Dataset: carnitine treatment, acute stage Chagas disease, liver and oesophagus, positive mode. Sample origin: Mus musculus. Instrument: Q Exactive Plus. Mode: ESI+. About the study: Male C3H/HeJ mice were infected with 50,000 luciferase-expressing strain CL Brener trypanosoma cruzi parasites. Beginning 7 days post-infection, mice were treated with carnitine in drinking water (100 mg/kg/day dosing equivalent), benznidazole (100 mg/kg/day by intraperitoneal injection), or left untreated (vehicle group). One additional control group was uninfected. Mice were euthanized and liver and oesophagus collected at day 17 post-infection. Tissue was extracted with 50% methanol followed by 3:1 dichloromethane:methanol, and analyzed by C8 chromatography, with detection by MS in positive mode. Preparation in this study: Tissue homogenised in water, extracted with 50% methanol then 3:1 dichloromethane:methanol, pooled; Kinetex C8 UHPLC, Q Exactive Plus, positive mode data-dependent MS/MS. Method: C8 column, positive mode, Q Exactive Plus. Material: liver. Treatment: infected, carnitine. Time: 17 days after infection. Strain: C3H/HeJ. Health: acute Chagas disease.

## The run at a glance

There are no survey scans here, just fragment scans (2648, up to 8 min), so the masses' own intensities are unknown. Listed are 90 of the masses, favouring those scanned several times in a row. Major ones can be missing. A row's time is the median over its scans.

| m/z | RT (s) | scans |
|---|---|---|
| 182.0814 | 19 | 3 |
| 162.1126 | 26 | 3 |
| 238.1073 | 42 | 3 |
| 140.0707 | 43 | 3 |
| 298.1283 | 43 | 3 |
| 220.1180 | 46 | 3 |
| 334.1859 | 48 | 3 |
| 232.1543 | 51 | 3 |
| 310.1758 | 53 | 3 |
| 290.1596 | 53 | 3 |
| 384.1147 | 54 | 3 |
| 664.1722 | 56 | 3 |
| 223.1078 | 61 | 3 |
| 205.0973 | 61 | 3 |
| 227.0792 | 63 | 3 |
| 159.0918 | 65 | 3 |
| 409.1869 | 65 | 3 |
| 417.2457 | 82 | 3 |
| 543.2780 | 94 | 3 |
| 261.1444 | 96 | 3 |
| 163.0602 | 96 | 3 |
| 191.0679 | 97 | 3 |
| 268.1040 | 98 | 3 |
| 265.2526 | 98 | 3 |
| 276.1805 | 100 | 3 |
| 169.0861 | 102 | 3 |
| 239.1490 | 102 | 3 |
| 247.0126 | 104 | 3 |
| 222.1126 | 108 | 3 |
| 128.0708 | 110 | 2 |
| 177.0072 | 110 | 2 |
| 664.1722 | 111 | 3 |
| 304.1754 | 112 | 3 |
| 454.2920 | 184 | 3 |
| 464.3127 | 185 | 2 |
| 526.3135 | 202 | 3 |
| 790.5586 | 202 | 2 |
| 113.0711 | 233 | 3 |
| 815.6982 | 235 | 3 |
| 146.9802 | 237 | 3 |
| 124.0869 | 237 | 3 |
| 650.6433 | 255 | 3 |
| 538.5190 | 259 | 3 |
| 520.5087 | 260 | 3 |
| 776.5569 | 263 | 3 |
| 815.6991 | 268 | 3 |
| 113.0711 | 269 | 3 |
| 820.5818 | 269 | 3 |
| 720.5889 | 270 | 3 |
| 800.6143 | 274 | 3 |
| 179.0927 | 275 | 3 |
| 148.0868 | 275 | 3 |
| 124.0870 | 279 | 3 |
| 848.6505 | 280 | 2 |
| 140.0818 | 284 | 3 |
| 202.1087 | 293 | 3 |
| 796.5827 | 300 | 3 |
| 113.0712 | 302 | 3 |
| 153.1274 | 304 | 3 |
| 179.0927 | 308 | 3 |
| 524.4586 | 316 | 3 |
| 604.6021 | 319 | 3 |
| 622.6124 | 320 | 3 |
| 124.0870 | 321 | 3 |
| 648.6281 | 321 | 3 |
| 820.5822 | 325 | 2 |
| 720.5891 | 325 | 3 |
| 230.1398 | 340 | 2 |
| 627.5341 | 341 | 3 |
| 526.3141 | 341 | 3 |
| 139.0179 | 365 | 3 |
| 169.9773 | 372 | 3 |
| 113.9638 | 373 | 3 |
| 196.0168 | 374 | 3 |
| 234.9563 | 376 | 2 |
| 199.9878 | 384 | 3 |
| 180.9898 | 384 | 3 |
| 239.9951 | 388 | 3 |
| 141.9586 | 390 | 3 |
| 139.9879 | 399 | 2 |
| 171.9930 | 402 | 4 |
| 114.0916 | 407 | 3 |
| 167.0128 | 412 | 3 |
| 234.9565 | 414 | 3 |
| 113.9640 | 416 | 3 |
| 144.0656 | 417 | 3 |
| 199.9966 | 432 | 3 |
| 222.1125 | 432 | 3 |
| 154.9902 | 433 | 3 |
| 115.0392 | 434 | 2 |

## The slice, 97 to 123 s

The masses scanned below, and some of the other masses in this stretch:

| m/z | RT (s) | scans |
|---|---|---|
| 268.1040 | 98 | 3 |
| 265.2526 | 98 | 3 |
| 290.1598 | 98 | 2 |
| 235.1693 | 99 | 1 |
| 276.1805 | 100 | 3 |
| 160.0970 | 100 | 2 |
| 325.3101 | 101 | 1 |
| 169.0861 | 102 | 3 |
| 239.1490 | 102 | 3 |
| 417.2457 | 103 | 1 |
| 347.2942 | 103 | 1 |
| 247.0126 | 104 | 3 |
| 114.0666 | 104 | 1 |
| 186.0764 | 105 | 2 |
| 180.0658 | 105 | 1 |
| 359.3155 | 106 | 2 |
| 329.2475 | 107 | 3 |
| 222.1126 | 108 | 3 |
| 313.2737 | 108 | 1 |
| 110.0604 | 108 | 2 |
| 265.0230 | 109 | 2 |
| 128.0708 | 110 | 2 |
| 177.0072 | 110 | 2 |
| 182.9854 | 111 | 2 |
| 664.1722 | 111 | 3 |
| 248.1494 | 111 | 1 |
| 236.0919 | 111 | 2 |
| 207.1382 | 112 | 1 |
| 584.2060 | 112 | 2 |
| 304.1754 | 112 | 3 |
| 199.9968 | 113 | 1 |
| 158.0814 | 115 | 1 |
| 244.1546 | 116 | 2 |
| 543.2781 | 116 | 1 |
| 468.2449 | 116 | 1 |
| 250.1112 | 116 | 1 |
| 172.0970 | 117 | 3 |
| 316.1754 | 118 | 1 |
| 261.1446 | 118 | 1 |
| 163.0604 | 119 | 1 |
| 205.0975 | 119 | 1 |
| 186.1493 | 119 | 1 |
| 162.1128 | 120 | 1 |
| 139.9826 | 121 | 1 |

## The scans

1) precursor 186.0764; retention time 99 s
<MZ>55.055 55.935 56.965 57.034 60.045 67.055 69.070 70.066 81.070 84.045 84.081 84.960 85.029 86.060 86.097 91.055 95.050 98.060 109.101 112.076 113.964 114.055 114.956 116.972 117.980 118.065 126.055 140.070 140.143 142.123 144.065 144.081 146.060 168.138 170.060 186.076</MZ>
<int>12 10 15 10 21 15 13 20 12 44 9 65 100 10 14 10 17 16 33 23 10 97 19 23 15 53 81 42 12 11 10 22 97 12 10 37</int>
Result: Tentative composition C8H12NO4+. Confidence 0.67.
Peaks:
55.055: C4H7+
57.034: C3H5O+
60.045: C2H6NO+
67.055: C5H7+
69.070: C5H9+
70.066: C4H8N+
81.070: C6H9+
84.045: C4H6NO+
84.081: C5H10N+
85.029: C4H5O2+
86.060: C4H8NO+
86.097: C5H12N+
91.055: C7H7+
95.050: C6H7O+
98.060: C5H8NO+
112.076: C6H10NO+
114.055: C5H8NO2+
126.055: C6H8NO2+
140.070: C7H10NO2+
144.065: C6H10NO3+
186.076: precursor

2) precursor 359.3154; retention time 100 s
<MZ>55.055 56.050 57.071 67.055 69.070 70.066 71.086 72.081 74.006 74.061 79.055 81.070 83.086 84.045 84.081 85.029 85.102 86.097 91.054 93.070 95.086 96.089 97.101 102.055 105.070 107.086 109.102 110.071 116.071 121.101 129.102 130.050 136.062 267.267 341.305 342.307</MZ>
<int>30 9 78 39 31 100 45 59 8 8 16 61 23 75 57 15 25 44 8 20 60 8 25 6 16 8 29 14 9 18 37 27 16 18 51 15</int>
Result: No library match. No confident formula. Small ions: 130.050 C5H8NO3+, 121.101 C9H13+, 116.071 C5H10NO2+, 110.071 C5H8N3+, 109.102 C8H13+, 107.086 C8H11+, 105.070 C8H9+, 102.055 C4H8NO2+, 97.101 C7H13+, 95.086 C7H11+, 93.070 C7H9+, 91.054 C7H7+, 86.097 C5H12N+, 85.102 C6H13+, 85.029 C4H5O2+, 84.081 C5H10N+, 84.045 C4H6NO+, 83.086 C6H11+, 81.070 C6H9+, 79.055 C6H7+, 74.061 C3H8NO+, 72.081 C4H10N+, 71.086 C5H11+, 70.066 C4H8N+, 69.070 C5H9+, 67.055 C5H7+, 57.071 C4H9+, 56.050 C3H6N+, 55.055 C4H7+. Possible markers: 86.097 (leucine or isoleucine immonium), 84.081 (lysine or pipecolate immonium), 84.045 (glutamate or glutamine fragment).

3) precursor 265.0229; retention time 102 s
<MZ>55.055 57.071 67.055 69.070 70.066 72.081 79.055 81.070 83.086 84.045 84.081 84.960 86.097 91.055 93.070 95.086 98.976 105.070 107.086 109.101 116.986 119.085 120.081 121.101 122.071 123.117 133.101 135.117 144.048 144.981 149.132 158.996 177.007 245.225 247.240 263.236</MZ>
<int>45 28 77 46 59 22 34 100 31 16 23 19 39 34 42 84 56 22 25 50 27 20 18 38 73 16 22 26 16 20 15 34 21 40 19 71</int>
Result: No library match. No confident formula. Neutral losses: C6H12O6 to 84.960. Small ions: 84.081 C5H10N+, 84.045 C4H6NO+, 70.066 C4H8N+, 57.071 C4H9+, 55.055 C4H7+. Possible markers: 84.081 (lysine or pipecolate immonium), 84.045 (glutamate or glutamine fragment), 70.066 (proline immonium).

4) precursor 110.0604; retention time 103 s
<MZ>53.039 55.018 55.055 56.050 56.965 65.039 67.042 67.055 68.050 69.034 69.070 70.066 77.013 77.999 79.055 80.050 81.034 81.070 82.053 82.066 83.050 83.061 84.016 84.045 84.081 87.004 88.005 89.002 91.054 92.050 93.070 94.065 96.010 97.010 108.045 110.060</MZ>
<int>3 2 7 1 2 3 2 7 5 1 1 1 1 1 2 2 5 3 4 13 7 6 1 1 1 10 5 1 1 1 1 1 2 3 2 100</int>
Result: C6H8NO+; most likely C6H7NO as [M+H]+. No structure assigned. A better scan would help confirm this. Confidence 0.83.
Possible structures for C6H7NO [M+H]+ (probability):
0.05 2-aminophenol, Nc1ccccc1O
0.04 2-methyl-4-oxopent-2-enenitrile, CC(=O)C=C(C)C#N
0.03 3-oxocyclopentanecarbonitrile, N#CC1CCC(=O)C1
0.88 none of these
Peaks:
53.039: C4H5+
55.018: C3H3O+
55.055: C4H7+
56.050: C3H6N+
65.039: C5H5+
67.055: C5H7+
68.050: C4H6N+
69.034: C4H5O+
80.050: C5H6N+
81.034: C5H5O+
82.066: C5H8N+
83.050: C5H7O+
84.045: C4H6NO+
92.050: C6H6N+
110.060: precursor

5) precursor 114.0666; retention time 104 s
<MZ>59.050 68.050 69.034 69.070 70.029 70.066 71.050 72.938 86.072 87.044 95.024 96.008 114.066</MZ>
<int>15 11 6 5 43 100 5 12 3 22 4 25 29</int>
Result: Tentative composition C4H8N3O+.

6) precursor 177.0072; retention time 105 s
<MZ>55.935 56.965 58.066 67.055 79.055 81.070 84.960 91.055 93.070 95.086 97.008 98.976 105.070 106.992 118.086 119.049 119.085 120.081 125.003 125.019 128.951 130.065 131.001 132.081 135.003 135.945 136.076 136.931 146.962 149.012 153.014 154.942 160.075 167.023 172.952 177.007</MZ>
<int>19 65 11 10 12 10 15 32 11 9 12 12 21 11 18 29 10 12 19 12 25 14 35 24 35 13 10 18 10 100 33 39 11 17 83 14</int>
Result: Probably not a sample metabolite as such: iron adduct ion, FeC2H9N4O2+. Confidence 0.94.

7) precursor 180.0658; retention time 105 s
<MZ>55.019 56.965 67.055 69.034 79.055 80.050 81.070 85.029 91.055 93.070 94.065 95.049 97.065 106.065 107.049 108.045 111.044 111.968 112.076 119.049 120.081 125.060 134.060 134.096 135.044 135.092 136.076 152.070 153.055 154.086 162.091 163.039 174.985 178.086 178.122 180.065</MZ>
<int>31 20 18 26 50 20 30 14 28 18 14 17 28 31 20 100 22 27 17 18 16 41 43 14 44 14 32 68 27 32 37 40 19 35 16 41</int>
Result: Tentative composition C9H10NO3+. Confidence 0.74.
Peaks:
55.019: C3H3O+
67.055: C5H7+
69.034: C4H5O+
79.055: C6H7+
80.050: C5H6N+
81.070: C6H9+
85.029: C4H5O2+
91.055: C7H7+
93.070: C7H9+
94.065: C6H8N+
95.049: C6H7O+
97.065: C6H9O+
106.065: C7H8N+
107.049: C7H7O+
108.045: C6H6NO+
111.044: C6H7O2+
119.049: C8H7O+
125.060: C7H9O2+
134.060: C8H8NO+
135.044: C8H7O2+
136.076: C8H10NO+
152.070: C8H10NO2+
153.055: C8H9O3+
163.039: C9H7O3+
180.065: precursor

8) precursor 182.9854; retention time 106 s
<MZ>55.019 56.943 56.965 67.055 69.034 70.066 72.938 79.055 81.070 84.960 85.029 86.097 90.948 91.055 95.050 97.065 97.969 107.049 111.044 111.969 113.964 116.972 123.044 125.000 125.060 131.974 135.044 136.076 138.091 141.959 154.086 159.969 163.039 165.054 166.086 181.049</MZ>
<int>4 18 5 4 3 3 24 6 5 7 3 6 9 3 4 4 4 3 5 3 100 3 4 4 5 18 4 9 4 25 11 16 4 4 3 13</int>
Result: Probably not a sample metabolite as such: iron adduct ion, FeC5H7N2O2+. Confidence 0.76.

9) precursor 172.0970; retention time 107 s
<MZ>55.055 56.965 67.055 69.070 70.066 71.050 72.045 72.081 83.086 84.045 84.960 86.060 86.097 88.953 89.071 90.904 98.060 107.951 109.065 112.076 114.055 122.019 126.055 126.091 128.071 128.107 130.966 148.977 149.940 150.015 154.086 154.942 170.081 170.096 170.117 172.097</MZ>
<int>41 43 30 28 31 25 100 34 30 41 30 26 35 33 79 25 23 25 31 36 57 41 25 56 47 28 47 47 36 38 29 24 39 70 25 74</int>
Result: C8H14NO3+; most likely C8H13NO3 as [M+H]+. No structure assigned. Confidence 0.84.
Peaks:
55.055: C4H7+
67.055: C5H7+
69.070: C5H9+
70.066: C4H8N+
71.050: C4H7O+
72.045: C3H6NO+
72.081: C4H10N+
83.086: C6H11+
84.045: C4H6NO+
86.060: C4H8NO+
86.097: C5H12N+
98.060: C5H8NO+
109.065: C7H9O+
112.076: C6H10NO+
114.055: C5H8NO2+
126.055: C6H8NO2+
126.091: C7H12NO+
128.071: C6H10NO2+
128.107: C7H14NO+
154.086: C8H12NO2+
172.097: precursor

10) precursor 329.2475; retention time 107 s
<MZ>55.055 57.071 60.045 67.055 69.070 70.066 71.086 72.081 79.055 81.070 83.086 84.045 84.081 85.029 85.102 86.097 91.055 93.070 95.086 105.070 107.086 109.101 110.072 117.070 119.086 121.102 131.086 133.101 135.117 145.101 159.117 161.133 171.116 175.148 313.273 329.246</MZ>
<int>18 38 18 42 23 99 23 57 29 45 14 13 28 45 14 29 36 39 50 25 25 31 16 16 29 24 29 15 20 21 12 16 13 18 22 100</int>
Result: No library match. No confident formula. Small ions: 171.116 C13H15+, 161.133 C12H17+, 159.117 C12H15+, 145.101 C11H13+, 135.117 C10H15+, 133.101 C10H13+, 131.086 C10H11+, 121.102 C9H13+, 119.086 C9H11+, 117.070 C9H9+, 110.072 C5H8N3+, 109.101 C8H13+, 107.086 C8H11+, 105.070 C8H9+, 95.086 C7H11+, 93.070 C7H9+, 91.055 C7H7+, 86.097 C5H12N+, 85.102 C6H13+, 85.029 C4H5O2+, 84.081 C5H10N+, 84.045 C4H6NO+, 83.086 C6H11+, 81.070 C6H9+, 79.055 C6H7+, 72.081 C4H10N+, 71.086 C5H11+, 70.066 C4H8N+, 69.070 C5H9+, 67.055 C5H7+, 60.045 C2H6NO+, 57.071 C4H9+, 55.055 C4H7+. Possible markers: 110.072 (histidine immonium), 91.055 (benzyl or tropylium), 86.097 (leucine or isoleucine immonium).

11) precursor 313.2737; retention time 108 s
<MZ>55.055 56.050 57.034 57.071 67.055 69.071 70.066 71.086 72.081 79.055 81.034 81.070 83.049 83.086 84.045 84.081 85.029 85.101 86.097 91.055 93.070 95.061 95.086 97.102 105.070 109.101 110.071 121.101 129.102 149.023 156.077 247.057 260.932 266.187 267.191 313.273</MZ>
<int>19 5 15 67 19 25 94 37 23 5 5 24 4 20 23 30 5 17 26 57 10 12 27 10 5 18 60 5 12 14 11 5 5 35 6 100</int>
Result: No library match. No confident formula. Small ions: 110.071 C5H8N3+, 109.101 C8H13+, 105.070 C8H9+, 97.102 C7H13+, 95.086 C7H11+, 95.061 C5H7N2+, 93.070 C7H9+, 91.055 C7H7+, 86.097 C5H12N+, 85.101 C6H13+, 85.029 C4H5O2+, 84.081 C5H10N+, 84.045 C4H6NO+, 83.086 C6H11+, 81.070 C6H9+, 72.081 C4H10N+, 71.086 C5H11+, 70.066 C4H8N+, 69.071 C5H9+, 67.055 C5H7+, 57.071 C4H9+, 57.034 C3H5O+, 55.055 C4H7+. Possible markers: 110.071 (histidine immonium), 91.055 (benzyl or tropylium), 86.097 (leucine or isoleucine immonium).

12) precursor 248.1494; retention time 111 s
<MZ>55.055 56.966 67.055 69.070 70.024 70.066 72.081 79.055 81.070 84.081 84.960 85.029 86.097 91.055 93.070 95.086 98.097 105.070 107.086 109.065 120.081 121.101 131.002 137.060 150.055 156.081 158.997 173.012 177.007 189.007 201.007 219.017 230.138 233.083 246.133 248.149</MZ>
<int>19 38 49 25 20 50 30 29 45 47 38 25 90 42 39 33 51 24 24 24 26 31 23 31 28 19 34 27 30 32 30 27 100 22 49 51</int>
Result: Tentative composition C11H22NO5+. Confidence 0.80.
Peaks:
55.055: C4H7+
67.055: C5H7+
69.070: C5H9+
79.055: C6H7+
81.070: C6H9+
85.029: C4H5O2+
91.055: C7H7+
93.070: C7H9+
95.086: C7H11+
105.070: C8H9+
107.086: C8H11+
109.065: C7H9O+
121.101: C9H13+
137.060: C8H9O2+
150.055: C8H8NO2+
230.138: C11H20NO4+
248.149: precursor

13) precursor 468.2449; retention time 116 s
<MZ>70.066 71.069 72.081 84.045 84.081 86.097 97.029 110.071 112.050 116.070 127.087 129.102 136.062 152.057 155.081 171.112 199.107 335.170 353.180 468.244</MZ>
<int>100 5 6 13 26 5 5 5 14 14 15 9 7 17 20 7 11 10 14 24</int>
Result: C21H34N5O7+; most likely C21H33N5O7 as [M+H]+. No structure assigned. Confidence 0.94. Class: Polypeptides.
Possible structures for C21H33N5O7 [M+H]+ (probability):
0.19 CC(O)C(NC(=O)C1CCCN1C(=O)CNC(=O)C1CCCN1)C(=O)N1CCCC1C(=O)O (in silico)
0.81 none of these
Peaks:
70.066: C4H8N+
72.081: C4H10N+
84.045: C4H6NO+
84.081: C5H10N+
86.097: C5H12N+
97.029: C5H5O2+
110.071: C5H8N3+
112.050: C4H6N3O+
116.070: C5H10NO2+
127.087: C6H11N2O+
129.102: C6H13N2O+
155.081: C7H11N2O2+
171.112: C8H15N2O2+
199.107: C7H13N5O2+•
468.244: precursor

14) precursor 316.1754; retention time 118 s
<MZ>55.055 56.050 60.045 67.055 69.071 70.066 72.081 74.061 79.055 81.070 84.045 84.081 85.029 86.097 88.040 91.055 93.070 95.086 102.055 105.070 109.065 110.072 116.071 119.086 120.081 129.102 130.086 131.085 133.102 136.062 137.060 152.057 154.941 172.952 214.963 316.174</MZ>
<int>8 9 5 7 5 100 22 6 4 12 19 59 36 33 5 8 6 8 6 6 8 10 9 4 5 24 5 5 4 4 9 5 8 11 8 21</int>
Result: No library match. Tentative formulas, best first: C15H26NO6+ 0.67. If C15H26NO6+: peaks explained: 152.057 C4H10NO5+, 137.060 C8H9O2+, 133.102 C10H13+, 131.085 C10H11+, 130.086 C6H12NO2+, 120.081 C8H10N+, 119.086 C9H11+, 116.071 C5H10NO2+, 109.065 C7H9O+, 105.070 C8H9+, 102.055 C4H8NO2+, 95.086 C7H11+, 93.070 C7H9+, 91.055 C7H7+, 88.040 C3H6NO2+, 86.097 C5H12N+, 85.029 C4H5O2+, 84.081 C5H10N+, 84.045 C4H6NO+, 81.070 C6H9+, 79.055 C6H7+, 74.061 C3H8NO+, 72.081 C4H10N+, 70.066 C4H8N+, 69.071 C5H9+, 67.055 C5H7+, 60.045 C2H6NO+, 56.050 C3H6N+, 55.055 C4H7+.

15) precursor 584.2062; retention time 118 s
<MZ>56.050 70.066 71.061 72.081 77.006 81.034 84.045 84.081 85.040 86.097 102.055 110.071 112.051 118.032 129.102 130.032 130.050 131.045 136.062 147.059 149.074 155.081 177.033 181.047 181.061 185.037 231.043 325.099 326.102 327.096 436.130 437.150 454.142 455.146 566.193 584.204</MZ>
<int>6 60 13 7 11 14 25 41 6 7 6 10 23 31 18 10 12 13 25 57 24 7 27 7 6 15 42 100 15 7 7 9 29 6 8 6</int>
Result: C21H38N5O10S2+; most likely C21H37N5O10S2 as [M+H]+. No structure assigned. Confidence 0.94.
Possible structures for C21H37N5O10S2 [M+H]+ (probability):
0.23 CC(C)(CO)C(O)C(=O)NCCC(=O)NCCSSCC(NC(=O)CCC(N)C(=O)O)C(=O)NCC(=O)O (in silico)
0.77 none of these
Peaks:
56.050: C3H6N+
70.066: C4H8N+
71.061: C3H7N2+
72.081: C4H10N+
77.006: C2H5OS+
81.034: C5H5O+
84.045: C4H6NO+
84.081: C5H10N+
85.040: C3H5N2O+
86.097: C5H12N+
102.055: C4H8NO2+
110.071: C5H8N3+
112.051: C4H6N3O+
118.032: C4H8NOS+
129.102: C6H13N2O+
130.032: C5H8NOS+
130.050: C5H8NO3+
131.045: C4H7N2O3+
136.062: C5H6N5+
147.059: C5H11N2OS+
149.074: C5H13N2OS+
155.081: C7H11N2O2+
177.033: C5H9N2O3S+
181.061: C8H9N2O3+
584.204: precursor

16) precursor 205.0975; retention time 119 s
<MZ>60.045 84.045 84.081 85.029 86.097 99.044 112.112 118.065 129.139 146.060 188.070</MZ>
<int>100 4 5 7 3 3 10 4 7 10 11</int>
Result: [M+H]+ of C11H12N2O2; a weak lead is Tryptophan, NC(Cc1c[nH]c2ccccc12)C(=O)O or something close to it. Confidence 0.62. Class: Indoles and derivatives.
Possible structures for C11H12N2O2 [M+H]+ (probability):
0.30 Tryptophan, NC(Cc1c[nH]c2ccccc12)C(=O)O
0.70 none of these
Peaks:
60.045: C2H6NO+
84.045: C4H6NO+
84.081: C5H10N+
85.029: C4H5O2+
146.060: C9H8NO+
188.070: C11H10NO2+

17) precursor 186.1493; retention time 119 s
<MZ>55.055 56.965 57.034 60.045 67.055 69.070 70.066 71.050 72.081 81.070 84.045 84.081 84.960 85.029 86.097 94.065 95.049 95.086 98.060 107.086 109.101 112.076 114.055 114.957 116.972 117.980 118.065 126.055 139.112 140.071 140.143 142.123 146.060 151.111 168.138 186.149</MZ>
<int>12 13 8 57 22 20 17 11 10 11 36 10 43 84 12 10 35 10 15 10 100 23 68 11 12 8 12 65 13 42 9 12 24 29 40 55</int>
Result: Ion formula C10H20NO2+; adduct and structure open. Confidence 0.92.
Peaks:
55.055: C4H7+
57.034: C3H5O+
60.045: C2H6NO+
67.055: C5H7+
69.070: C5H9+
70.066: C4H8N+
71.050: C4H7O+
72.081: C4H10N+
81.070: C6H9+
84.045: C4H6NO+
84.081: C5H10N+
85.029: C4H5O2+
86.097: C5H12N+
94.065: C6H8N+
95.049: C6H7O+
95.086: C7H11+
98.060: C5H8NO+
107.086: C8H11+
109.101: C8H13+
112.076: C6H10NO+
114.055: C5H8NO2+
139.112: C9H15O+
140.143: C9H18N+
142.123: C8H16NO+
151.111: C10H15O+
168.138: C10H18NO+
186.149: precursor

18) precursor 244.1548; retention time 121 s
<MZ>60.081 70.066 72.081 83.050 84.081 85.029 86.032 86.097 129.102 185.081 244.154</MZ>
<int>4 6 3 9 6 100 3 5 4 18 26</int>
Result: Ion formula C12H22NO4+; adduct and structure open. Confidence 0.95. Class: Fatty Acyls.
Peaks:
60.081: C3H10N+
70.066: C4H8N+
83.050: C5H7O+
84.081: C5H10N+
85.029: C4H5O2+
86.097: C5H12N+
185.081: C9H13O4+
244.154: precursor

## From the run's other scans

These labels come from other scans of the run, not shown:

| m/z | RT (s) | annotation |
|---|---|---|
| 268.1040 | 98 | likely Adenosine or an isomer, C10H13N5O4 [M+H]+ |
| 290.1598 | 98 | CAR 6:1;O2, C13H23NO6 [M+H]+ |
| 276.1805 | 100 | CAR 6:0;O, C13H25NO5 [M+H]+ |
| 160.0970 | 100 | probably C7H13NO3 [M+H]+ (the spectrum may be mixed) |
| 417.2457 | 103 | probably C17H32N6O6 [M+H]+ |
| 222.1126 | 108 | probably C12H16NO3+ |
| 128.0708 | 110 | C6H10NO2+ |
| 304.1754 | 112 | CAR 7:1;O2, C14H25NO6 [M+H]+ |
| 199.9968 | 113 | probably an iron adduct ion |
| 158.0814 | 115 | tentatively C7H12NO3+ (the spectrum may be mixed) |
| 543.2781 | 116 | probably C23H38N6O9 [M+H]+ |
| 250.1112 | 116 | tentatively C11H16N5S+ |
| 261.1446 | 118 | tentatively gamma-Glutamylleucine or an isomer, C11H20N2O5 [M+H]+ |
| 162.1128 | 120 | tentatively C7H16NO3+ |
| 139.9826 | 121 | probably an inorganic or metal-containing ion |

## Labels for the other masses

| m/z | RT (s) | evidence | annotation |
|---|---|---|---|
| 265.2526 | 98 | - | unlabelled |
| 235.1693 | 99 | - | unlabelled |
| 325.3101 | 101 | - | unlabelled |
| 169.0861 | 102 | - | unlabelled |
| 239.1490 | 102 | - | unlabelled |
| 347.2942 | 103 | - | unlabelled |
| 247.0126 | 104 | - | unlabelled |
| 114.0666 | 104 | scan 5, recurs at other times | tentatively C4H8N3O+ (perhaps background, or a peak's tail) |
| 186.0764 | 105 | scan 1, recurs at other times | tentatively C8H12NO4+ (perhaps background, or a peak's tail) |
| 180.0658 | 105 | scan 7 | tentatively C9H10NO3+ |
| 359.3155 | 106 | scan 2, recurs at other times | unlabelled (perhaps background, or a peak's tail) |
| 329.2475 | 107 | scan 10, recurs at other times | unlabelled (perhaps background, or a peak's tail) |
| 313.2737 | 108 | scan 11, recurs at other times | unlabelled (perhaps background, or a peak's tail) |
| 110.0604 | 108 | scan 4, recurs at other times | probably C6H7NO [M+H]+ (perhaps background, or a peak's tail) |
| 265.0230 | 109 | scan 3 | unlabelled |
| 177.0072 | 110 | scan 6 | probably an iron adduct ion |
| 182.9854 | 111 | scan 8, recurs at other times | probably an iron adduct ion (perhaps background, or a peak's tail) |
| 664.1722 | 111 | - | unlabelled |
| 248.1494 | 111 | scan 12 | tentatively C11H22NO5+ |
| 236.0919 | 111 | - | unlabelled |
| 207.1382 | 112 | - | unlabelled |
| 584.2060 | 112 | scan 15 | probably C21H37N5O10S2 [M+H]+ |
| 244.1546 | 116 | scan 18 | C12H22NO4+ |
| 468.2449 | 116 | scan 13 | probably C21H33N5O7 [M+H]+ |
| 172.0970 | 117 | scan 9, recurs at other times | probably C8H13NO3 [M+H]+ (perhaps background, or a peak's tail) |
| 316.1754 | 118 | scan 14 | unlabelled |
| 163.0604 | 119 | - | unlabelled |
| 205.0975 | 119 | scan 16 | tentatively Tryptophan or an isomer, C11H12N2O2 [M+H]+ |
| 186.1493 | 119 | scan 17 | C10H20NO2+ |